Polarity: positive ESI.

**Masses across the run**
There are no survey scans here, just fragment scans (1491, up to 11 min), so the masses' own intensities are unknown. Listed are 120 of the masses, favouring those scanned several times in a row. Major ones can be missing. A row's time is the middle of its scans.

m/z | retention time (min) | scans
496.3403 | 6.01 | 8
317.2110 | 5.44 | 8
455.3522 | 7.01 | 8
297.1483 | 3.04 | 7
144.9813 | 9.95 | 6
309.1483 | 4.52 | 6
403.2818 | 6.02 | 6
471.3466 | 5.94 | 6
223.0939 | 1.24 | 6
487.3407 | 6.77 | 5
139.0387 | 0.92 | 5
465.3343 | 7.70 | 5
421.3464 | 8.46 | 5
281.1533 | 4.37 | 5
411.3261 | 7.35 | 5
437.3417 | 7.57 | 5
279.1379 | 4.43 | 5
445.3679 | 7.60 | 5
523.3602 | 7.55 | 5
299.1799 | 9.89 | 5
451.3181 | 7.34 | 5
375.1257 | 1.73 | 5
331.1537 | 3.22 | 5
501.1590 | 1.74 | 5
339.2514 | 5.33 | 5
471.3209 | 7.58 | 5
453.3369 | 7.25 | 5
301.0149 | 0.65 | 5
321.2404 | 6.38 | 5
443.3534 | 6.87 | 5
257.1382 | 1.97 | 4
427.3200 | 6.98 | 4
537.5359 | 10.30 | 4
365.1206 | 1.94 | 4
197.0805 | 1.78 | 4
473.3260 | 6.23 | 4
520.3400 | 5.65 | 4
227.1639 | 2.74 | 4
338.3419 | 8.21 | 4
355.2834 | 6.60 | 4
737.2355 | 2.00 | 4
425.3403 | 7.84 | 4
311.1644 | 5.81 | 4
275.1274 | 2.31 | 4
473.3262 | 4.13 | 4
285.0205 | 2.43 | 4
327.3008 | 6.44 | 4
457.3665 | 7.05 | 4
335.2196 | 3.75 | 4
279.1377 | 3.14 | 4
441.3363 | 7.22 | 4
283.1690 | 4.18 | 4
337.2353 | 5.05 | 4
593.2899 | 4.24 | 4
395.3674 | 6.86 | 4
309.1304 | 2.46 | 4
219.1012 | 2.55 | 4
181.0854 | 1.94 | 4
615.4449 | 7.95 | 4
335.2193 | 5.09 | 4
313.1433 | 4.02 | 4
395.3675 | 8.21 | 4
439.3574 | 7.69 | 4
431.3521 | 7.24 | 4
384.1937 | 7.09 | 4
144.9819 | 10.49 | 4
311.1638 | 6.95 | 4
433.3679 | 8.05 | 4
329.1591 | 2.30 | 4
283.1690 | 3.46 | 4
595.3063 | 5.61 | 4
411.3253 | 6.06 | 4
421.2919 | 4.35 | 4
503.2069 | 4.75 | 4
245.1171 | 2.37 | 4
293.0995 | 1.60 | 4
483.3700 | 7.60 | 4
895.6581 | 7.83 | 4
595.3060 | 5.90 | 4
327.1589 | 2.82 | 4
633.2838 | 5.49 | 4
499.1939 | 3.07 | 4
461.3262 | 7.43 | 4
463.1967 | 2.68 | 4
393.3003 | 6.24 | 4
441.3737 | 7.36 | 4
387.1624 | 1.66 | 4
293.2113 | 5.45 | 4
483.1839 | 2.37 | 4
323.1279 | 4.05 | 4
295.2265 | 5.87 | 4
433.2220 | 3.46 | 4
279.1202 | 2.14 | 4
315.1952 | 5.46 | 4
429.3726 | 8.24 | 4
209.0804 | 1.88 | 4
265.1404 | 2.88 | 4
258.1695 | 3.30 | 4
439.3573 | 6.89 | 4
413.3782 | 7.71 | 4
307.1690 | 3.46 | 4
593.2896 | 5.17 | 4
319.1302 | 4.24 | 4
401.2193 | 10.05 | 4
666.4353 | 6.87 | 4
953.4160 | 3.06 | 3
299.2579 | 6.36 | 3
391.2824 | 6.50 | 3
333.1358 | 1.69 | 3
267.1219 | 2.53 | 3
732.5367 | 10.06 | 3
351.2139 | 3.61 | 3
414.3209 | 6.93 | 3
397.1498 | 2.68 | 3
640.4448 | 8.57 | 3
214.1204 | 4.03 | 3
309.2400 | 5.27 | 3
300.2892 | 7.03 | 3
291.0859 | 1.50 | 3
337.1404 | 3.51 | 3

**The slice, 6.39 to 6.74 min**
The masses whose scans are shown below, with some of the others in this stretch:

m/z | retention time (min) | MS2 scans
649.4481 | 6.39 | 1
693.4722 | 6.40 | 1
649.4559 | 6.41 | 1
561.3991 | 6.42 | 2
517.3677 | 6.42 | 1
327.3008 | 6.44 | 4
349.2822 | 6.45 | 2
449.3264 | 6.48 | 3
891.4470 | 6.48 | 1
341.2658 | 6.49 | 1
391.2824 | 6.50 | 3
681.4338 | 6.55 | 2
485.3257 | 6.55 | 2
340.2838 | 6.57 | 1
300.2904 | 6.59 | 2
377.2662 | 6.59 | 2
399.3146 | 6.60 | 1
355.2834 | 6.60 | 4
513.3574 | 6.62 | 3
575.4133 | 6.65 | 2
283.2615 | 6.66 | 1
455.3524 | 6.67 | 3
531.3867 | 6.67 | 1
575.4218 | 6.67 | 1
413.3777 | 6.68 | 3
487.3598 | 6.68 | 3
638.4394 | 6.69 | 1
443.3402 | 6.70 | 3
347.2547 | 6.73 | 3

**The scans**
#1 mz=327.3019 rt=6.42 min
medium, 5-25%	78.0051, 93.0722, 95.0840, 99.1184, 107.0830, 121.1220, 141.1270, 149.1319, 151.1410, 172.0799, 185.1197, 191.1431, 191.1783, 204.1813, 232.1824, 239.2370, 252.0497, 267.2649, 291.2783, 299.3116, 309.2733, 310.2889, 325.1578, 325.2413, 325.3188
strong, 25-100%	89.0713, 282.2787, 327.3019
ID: The ion is C19H39N2O2+. This scan alone may not settle the call.
Structure candidates for C19H38N2O2 [M+H]+, most likely first: N-[2-(methylamino)-2-oxoethyl]hexadecanamide, CCCCCCCCCCCCCCCC(=O)NCC(=O)NC (15%); N-[(2S)-1-amino-1-oxopropan-2-yl]hexadecanamide, CCCCCCCCCCCCCCCC(=O)NC(C)C(N)=O (11%); N-[(2S)-1-amino-3-methyl-1-oxobutan-2-yl]tetradecanamide, CCCCCCCCCCCCCC(=O)NC(C(N)=O)C(C)C (8%); something else (66%)
Annotated peaks: m/z 89.0713 C3H9N2O+; m/z 141.1270 C9H17O+; m/z 149.1319 C11H17+; m/z 239.2370 C16H31O+; m/z 282.2787 C18H36NO+; m/z 291.2783 C19H35N2+; m/z 327.3019 C19H39N2O2+ precursor

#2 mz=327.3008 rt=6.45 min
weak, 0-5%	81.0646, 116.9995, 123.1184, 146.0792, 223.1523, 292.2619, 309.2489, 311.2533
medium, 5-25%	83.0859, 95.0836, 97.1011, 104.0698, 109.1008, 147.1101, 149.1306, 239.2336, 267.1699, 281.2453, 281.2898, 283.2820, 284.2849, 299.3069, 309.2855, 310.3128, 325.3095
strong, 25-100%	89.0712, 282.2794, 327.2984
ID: The ion is C19H39N2O2+.
Structure candidates for C19H38N2O2 [M+H]+, most likely first: N-[(2S)-1-amino-1-oxopropan-2-yl]hexadecanamide, CCCCCCCCCCCCCCCC(=O)NC(C)C(N)=O (15%); N-[2-(methylamino)-2-oxoethyl]hexadecanamide, CCCCCCCCCCCCCCCC(=O)NCC(=O)NC (14%); N-[(2S)-1-amino-3-methyl-1-oxobutan-2-yl]tetradecanamide, CCCCCCCCCCCCCC(=O)NC(C(N)=O)C(C)C (6%); something else (65%)
Annotated peaks: m/z 83.0859 C6H11+; m/z 89.0712 C3H9N2O+; m/z 97.1011 C7H13+; m/z 104.0698 C4H10NO2+; m/z 109.1008 C8H13+; m/z 282.2794 C18H36NO+; m/z 292.2619 C19H34NO+; m/z 327.2984 C19H39N2O2+ precursor

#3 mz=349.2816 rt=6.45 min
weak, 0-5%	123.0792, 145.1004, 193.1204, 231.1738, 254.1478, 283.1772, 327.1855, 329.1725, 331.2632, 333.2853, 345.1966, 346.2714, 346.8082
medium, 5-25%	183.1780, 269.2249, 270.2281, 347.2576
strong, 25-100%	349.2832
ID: The ion is C19H38N2NaO2+. This ion alone may not settle the call.

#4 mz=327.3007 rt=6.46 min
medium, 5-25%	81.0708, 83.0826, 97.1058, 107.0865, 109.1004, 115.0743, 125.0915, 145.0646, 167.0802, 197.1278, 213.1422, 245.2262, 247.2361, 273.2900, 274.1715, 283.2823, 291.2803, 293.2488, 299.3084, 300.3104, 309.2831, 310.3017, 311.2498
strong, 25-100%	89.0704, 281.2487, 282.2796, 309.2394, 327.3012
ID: Tentative composition C19H39N2O2+.

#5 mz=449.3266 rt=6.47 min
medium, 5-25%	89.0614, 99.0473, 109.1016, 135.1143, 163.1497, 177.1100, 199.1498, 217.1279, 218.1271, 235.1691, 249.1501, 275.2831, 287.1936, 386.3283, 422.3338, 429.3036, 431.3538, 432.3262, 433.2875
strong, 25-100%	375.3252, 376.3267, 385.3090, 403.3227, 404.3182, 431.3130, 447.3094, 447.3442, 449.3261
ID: The ion is C27H45O5+.

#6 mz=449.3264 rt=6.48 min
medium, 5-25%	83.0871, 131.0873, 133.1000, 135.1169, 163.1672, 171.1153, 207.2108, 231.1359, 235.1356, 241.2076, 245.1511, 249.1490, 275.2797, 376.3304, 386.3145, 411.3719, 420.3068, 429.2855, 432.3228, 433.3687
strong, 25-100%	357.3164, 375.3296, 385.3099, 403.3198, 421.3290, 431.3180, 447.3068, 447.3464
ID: The ion is C27H45O5+.

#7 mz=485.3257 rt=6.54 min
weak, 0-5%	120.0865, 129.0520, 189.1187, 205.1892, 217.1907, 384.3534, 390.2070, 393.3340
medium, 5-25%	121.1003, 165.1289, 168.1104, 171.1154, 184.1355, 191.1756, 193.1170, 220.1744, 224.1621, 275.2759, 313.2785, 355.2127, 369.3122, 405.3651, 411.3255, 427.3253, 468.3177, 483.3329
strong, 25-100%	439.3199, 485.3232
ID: The ion is C30H45O5+.

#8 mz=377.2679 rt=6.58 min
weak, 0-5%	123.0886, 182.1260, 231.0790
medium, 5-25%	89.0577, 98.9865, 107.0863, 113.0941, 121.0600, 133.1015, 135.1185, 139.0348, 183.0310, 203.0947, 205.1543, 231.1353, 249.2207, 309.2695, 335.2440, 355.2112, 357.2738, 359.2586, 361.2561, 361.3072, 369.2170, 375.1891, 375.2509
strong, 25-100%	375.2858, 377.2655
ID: Tentative composition C21H38NaO4+. This ion alone may not settle the call.

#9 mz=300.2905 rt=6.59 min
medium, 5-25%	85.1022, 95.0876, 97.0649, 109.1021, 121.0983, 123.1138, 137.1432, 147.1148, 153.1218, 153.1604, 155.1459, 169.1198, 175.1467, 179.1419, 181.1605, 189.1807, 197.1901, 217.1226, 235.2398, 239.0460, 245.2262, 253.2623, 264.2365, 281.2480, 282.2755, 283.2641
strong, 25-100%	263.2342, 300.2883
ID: Tentative composition C18H38NO2+.

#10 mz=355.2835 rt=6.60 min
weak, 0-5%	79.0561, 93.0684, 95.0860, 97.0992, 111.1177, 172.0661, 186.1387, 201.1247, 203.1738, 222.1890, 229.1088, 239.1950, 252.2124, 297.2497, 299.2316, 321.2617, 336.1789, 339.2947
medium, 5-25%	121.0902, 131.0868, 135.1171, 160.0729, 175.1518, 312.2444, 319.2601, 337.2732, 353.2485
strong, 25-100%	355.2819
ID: The ion is C21H39O4+.

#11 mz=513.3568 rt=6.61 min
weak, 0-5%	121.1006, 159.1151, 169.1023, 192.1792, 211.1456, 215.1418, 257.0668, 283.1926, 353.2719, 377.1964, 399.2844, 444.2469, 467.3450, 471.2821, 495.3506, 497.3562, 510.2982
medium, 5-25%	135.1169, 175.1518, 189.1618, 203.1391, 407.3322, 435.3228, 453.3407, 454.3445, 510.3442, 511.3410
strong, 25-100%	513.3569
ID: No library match. No formula scored well. By mass alone: 135.1169 C10H15+, 121.1006 C9H13+.

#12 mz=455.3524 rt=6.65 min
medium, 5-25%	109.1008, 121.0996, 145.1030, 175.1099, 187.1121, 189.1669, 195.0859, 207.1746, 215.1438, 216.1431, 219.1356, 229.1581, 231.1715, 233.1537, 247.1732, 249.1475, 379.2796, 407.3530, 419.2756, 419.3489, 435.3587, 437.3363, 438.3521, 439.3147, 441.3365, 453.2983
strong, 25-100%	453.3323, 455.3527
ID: Tentative composition C30H47O3+.

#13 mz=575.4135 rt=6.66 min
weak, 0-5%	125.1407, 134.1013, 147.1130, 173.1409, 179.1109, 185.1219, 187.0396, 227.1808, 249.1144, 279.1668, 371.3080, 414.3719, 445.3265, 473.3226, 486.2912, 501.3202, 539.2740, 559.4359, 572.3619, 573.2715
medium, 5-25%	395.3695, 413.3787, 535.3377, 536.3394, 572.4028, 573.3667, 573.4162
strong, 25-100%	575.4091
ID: Tentative composition C29H60NaO9+. This scan alone may not settle the call.

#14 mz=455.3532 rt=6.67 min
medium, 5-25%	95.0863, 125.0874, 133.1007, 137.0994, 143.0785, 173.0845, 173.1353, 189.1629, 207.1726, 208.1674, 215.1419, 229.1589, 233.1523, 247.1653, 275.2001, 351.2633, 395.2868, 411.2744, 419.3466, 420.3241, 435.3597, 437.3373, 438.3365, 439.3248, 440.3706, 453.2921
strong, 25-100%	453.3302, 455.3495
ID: Tentative composition C30H47O3+.

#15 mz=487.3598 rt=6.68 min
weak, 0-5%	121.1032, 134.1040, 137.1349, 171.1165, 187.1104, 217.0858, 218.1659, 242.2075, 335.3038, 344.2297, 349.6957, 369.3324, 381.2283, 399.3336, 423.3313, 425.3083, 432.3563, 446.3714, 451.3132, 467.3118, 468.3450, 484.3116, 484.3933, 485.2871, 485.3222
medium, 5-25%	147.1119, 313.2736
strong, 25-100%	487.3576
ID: Tentative composition C25H52NaO7+. This scan alone may not settle the call.

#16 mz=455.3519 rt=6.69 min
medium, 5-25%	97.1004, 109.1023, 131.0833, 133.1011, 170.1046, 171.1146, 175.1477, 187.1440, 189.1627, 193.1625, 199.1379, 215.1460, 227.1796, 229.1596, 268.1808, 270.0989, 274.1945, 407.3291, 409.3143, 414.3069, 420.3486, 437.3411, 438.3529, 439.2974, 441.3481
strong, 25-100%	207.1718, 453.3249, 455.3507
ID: The ion is C30H47O3+.

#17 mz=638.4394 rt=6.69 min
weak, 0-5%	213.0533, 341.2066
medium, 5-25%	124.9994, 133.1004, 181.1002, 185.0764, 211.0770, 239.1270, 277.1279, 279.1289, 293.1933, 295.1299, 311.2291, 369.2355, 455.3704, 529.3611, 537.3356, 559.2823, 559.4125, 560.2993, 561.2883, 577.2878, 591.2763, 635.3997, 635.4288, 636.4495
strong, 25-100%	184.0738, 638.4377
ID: Tentatively the lipid PS O-26:0 (C32H64NO9P, [M+H]+).
Annotated peaks: m/z 124.9994 C2H6O4P+; m/z 133.1004 C10H13+; m/z 181.1002 C14H13+; m/z 184.0738 C5H15NO4P+; m/z 213.0533 C13H9O3+; m/z 239.1270 C13H19O4+; m/z 295.1299 C12H24O6P+; m/z 341.2066 C15H34O6P+; m/z 455.3704 C27H51O5+; m/z 559.4125 C31H60O6P+; m/z 638.4377 C32H65NO9P+ precursor

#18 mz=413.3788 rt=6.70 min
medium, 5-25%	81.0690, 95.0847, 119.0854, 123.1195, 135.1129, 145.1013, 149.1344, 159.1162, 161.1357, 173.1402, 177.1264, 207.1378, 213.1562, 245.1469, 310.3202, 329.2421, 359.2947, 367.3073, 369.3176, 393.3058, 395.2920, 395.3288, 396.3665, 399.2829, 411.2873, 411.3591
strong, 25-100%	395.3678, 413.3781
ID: Tentative composition C29H49O+.

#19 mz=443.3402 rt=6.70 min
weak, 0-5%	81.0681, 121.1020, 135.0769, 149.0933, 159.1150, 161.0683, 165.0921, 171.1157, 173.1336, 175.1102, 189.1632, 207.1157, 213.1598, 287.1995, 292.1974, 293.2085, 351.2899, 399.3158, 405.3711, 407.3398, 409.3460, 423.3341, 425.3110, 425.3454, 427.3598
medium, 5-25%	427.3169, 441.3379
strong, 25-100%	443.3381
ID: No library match. No formula scored well. Mass differences fit HF to 423.3341. By mass alone: 171.1157 C13H15+.

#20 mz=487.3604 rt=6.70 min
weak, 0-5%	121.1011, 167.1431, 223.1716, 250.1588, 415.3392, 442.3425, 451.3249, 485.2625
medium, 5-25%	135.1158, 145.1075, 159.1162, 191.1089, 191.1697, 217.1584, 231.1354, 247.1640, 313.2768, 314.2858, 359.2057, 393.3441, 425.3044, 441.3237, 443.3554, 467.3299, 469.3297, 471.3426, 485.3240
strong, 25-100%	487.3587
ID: Tentative composition C25H52NaO7+. This scan alone may not settle the call.

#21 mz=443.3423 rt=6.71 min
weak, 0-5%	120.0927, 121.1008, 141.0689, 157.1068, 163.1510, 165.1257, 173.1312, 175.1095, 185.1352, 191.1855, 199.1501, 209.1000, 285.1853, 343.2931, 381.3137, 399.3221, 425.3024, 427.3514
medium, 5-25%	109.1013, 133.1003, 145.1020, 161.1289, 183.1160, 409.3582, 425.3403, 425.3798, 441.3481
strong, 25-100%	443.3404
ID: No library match. No formula scored well. By mass alone: 141.0689 C11H9+, 133.1003 C10H13+, 121.1008 C9H13+, 109.1013 C8H13+.

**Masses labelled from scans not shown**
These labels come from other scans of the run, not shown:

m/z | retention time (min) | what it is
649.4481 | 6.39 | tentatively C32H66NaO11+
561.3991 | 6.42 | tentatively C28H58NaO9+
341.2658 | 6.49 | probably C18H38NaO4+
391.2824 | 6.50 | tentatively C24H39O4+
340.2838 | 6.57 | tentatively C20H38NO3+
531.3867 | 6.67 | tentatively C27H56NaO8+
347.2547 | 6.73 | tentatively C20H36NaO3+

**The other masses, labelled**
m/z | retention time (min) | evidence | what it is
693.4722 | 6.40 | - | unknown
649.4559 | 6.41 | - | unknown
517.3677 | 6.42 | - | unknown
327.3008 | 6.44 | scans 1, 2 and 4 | probably C19H39N2O2+
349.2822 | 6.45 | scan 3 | probably C19H38N2NaO2+
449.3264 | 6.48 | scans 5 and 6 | probably C27H45O5+
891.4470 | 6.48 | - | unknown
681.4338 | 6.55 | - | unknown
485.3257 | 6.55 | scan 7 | probably C30H45O5+
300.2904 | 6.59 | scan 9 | tentatively C18H38NO2+
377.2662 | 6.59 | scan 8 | tentatively C21H38NaO4+
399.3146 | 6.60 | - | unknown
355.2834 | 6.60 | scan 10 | probably C21H39O4+
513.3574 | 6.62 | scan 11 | unknown
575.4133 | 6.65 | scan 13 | tentatively C29H60NaO9+
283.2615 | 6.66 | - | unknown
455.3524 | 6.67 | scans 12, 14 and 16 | tentatively C30H47O3+
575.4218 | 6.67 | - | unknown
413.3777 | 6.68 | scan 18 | tentatively C29H49O+
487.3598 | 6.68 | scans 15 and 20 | tentatively C25H52NaO7+
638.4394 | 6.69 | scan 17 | tentatively PS O-26:0, C32H64NO9P [M+H]+
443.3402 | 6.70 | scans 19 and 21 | unknown